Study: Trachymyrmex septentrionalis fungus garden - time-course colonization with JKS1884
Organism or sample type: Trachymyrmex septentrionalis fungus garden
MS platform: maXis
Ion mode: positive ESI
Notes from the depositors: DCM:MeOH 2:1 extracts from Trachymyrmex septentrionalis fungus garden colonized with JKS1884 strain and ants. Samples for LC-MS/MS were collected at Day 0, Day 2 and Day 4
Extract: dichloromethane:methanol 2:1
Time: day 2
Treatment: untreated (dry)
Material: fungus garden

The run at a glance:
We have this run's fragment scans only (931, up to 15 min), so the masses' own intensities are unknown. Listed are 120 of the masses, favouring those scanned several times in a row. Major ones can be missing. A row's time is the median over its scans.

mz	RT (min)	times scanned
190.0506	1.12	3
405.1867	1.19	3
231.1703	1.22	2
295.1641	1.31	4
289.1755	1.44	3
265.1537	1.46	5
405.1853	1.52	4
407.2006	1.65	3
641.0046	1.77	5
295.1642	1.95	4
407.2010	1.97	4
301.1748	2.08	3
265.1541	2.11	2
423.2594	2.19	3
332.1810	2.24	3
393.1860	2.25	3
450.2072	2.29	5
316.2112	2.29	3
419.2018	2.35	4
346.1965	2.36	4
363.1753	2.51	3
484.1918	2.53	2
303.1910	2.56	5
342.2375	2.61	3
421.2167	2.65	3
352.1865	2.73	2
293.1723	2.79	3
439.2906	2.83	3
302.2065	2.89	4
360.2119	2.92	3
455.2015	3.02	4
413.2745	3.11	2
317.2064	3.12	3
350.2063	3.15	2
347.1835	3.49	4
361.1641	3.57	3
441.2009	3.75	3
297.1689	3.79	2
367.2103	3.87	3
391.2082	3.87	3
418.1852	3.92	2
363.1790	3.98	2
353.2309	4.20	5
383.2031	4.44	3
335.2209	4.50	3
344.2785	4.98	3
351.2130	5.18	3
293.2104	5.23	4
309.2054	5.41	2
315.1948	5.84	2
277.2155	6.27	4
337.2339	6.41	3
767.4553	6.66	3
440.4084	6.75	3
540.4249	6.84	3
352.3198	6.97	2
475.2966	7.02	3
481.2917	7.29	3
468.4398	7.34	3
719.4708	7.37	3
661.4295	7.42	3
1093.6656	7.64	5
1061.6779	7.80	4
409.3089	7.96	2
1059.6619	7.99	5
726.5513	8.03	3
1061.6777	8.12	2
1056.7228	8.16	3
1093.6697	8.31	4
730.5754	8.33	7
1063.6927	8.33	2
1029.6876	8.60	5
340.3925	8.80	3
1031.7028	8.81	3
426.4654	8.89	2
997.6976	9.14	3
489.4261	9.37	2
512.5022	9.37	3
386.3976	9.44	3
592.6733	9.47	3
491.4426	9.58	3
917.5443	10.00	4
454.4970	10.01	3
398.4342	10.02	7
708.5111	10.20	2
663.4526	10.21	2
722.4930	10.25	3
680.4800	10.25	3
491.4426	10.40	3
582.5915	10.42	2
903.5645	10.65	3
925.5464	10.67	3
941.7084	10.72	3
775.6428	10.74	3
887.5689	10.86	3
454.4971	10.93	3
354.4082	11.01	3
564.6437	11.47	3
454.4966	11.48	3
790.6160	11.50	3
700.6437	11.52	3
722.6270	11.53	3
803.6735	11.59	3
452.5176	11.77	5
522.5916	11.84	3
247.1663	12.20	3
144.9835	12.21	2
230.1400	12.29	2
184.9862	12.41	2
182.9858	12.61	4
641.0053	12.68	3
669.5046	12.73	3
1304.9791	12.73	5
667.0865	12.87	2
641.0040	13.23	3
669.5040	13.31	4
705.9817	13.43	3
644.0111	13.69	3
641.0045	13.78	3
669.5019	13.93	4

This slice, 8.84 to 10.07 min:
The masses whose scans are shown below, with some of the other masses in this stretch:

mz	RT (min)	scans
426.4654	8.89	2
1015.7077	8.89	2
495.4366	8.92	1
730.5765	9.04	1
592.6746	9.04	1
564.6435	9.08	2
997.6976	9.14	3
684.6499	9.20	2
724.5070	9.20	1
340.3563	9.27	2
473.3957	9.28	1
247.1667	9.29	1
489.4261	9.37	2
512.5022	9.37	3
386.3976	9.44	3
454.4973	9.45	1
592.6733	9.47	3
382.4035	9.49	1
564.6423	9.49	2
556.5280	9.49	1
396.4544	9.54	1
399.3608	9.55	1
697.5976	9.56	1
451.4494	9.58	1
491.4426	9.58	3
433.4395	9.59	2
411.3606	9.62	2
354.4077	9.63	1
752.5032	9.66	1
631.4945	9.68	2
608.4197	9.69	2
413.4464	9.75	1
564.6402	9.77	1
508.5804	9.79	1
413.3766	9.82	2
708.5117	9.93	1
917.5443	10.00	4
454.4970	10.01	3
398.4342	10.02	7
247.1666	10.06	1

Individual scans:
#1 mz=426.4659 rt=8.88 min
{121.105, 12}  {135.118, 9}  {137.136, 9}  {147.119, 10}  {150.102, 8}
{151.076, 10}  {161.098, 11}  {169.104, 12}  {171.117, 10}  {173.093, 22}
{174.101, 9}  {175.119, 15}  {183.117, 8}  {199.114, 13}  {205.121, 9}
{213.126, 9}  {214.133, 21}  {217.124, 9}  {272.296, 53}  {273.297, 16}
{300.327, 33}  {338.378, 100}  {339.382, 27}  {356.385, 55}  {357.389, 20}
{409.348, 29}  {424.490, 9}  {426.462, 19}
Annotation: Ion formula probably C28H60NO+.

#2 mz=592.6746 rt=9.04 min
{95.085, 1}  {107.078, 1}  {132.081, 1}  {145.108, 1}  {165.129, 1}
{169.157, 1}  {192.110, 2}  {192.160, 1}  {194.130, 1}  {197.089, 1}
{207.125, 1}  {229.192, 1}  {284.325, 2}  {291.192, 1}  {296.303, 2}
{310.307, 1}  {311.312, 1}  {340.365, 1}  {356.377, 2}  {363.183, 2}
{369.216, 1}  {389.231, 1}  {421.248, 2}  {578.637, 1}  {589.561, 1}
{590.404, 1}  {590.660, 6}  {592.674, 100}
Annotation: Composition C41H86N+; not identified further. This scan alone may not settle the call.

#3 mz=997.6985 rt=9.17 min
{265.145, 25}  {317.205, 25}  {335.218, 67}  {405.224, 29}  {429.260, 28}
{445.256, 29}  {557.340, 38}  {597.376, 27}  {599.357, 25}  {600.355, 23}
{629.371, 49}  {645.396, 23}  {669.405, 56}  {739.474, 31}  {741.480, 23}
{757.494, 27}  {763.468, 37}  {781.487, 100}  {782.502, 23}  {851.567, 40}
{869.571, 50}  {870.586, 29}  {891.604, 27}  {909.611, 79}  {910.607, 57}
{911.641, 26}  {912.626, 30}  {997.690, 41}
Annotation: Ion formula probably C61H99NaO7P+. This ion alone may not settle the call.

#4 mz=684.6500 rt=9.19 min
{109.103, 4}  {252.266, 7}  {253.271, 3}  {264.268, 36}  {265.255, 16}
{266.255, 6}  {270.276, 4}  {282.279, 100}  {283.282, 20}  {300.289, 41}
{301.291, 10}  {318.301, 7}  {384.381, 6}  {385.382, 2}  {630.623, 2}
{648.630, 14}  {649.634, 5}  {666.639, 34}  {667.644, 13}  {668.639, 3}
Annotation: Composition C42H86NO5+; not identified further.

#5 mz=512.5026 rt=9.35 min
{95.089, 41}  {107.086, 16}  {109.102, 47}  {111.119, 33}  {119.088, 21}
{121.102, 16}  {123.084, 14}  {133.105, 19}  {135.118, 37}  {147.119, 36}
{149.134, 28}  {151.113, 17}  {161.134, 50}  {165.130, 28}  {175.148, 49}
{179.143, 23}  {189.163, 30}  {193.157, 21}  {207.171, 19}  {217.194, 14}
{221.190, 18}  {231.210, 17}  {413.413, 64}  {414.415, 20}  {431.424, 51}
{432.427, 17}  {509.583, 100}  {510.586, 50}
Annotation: Fragment formulas: 161.134 C12H17+, 109.102 C8H13+. Ion C32H66NO3+, likely [M+NH4]+ of C32H62O3; structure open.

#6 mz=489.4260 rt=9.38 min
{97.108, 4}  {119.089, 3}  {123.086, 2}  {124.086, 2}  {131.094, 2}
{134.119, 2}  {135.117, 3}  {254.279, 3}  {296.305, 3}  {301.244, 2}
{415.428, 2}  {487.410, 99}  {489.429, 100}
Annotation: Ion formula probably C30H58NaO3+. This ion alone may not settle the call.

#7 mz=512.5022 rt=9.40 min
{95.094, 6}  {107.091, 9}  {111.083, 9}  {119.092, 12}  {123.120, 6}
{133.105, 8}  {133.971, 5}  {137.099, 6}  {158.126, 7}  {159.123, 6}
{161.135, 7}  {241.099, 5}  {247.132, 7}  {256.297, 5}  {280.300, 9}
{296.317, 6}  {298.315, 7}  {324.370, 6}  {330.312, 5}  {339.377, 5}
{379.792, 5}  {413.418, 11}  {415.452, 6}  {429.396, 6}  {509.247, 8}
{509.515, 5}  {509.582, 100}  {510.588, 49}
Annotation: Assigned ions: 413.418 C30H53+, 280.300 C19H38N+. Ion formula probably C32H66NO3+. Much of the strong signal is not assigned to this ion.

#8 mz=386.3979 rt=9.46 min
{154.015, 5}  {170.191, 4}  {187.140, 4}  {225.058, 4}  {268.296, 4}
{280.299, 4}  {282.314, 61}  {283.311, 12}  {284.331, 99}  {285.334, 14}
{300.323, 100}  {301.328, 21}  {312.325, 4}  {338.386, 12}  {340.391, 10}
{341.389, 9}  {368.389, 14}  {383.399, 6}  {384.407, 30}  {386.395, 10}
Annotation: Neutral losses: H2O to 368.389. Ion formula probably C24H52NO2+. This ion alone may not settle the call.

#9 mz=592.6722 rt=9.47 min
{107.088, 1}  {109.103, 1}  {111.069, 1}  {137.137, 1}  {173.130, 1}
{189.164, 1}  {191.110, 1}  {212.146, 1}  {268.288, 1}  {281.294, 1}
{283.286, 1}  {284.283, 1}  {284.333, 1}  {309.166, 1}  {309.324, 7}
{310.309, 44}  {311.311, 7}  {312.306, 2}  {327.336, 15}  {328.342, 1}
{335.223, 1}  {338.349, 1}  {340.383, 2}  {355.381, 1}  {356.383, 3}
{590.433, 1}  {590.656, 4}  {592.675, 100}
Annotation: Ion formula probably C41H86N+.

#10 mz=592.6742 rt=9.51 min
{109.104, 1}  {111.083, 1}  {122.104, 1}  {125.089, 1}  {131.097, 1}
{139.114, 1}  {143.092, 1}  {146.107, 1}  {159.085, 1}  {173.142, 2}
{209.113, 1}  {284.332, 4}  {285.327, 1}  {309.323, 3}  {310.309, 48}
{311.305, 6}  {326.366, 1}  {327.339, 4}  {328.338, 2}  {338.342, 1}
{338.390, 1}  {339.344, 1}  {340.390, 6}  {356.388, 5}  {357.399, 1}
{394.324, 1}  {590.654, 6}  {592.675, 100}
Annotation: Ion formula probably C41H86N+.

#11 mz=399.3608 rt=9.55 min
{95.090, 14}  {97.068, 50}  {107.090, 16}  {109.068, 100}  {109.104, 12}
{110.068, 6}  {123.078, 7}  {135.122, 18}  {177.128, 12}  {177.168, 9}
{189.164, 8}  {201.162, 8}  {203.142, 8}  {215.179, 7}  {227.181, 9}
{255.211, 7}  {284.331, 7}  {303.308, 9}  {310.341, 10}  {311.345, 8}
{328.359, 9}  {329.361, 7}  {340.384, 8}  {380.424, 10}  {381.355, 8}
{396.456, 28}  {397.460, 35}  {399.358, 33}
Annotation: Fragments: 303.308 C22H39+, 227.181 C17H23+, 177.128 C12H17O+. Ion formula probably C28H47O+. Much of the strong signal is not assigned to this ion.

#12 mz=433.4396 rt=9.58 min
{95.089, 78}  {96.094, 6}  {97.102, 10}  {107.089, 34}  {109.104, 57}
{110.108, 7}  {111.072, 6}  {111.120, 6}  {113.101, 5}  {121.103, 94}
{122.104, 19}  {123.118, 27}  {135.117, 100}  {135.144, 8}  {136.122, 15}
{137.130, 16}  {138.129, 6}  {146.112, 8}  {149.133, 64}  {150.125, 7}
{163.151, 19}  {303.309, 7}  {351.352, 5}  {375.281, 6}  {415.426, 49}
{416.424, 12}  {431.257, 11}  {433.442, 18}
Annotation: Fragment formulas: 149.133 C11H17+, 135.117 C10H15+, 123.118 C9H15+, 121.103 C9H13+. Ion formula probably C30H57O+.

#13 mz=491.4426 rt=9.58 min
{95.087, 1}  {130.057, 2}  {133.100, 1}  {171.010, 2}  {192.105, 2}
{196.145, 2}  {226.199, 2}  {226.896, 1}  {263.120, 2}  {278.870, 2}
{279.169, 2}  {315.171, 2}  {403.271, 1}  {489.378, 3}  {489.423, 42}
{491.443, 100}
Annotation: Ion formula probably C30H60NaO3+. This scan alone may not settle the call.

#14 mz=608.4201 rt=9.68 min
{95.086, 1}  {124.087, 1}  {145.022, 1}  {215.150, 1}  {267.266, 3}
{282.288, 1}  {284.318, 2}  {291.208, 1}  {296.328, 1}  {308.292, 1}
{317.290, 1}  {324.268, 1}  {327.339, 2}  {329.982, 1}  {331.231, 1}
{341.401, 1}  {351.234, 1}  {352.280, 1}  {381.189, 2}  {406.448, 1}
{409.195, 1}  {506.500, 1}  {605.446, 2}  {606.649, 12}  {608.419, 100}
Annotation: Ion formula probably C36H60NNaO3P+. This ion alone may not settle the call.

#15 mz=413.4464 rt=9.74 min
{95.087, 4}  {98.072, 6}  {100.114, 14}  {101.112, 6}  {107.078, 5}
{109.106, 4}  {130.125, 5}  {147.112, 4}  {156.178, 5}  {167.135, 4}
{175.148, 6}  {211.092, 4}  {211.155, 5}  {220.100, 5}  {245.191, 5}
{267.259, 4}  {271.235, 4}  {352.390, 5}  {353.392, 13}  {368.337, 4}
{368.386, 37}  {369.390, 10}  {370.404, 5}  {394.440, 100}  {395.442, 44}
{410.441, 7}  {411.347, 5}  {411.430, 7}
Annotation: Ion formula probably C26H57N2O+. This ion alone may not settle the call.

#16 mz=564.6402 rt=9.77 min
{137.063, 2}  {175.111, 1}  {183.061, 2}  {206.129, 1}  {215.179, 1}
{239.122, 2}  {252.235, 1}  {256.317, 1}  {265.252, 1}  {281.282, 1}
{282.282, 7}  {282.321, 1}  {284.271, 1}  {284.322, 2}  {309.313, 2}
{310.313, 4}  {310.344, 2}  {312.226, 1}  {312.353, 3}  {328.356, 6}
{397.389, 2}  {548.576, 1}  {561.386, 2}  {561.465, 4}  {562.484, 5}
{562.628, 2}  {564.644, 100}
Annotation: Ion formula probably C39H82N+. This scan alone may not settle the call.

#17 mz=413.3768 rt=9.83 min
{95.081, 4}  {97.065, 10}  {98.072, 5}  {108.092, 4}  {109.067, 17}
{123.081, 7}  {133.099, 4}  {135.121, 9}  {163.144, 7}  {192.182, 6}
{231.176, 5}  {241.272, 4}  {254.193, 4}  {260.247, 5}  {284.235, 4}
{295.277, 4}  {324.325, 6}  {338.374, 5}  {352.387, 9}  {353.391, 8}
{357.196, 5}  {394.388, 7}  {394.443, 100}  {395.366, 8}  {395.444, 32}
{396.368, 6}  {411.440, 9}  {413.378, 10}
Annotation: Ion formula probably C29H49O+. Much of the strong signal is not assigned to this ion.

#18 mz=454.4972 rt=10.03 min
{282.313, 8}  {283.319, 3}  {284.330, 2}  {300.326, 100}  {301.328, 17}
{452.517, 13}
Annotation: Ion formula probably C30H64NO+.

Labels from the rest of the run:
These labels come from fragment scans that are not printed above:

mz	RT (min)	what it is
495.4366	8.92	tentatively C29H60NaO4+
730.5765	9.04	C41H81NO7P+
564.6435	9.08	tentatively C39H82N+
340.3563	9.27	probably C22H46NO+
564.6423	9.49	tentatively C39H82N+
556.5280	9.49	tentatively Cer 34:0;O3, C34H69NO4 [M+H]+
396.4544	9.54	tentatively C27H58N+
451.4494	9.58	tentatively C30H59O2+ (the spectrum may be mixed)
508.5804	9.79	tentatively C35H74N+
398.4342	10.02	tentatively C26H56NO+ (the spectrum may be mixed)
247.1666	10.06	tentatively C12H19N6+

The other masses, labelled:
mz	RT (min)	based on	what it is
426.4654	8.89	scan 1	tentatively C28H60NO+
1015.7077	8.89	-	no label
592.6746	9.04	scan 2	probably C41H86N+
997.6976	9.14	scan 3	tentatively C61H99NaO7P+
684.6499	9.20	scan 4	probably C42H86NO5+
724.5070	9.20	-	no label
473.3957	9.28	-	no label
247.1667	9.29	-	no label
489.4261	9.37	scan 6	tentatively C30H58NaO3+
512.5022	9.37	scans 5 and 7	probably C32H62O3 [M+NH4]+
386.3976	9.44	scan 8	tentatively C24H52NO2+
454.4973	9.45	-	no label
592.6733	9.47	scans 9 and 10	tentatively C41H86N+
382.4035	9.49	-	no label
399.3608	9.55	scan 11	tentatively C28H47O+ (the spectrum may be mixed)
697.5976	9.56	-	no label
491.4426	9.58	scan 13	tentatively C30H60NaO3+
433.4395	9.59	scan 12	tentatively C30H57O+
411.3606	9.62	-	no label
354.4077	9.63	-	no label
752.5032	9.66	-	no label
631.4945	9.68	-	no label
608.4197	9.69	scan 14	tentatively C36H60NNaO3P+
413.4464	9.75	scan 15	tentatively C26H57N2O+
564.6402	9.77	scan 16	tentatively C39H82N+
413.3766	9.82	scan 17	tentatively C29H49O+ (the spectrum may be mixed)
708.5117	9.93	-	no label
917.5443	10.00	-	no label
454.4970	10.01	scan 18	tentatively C30H64NO+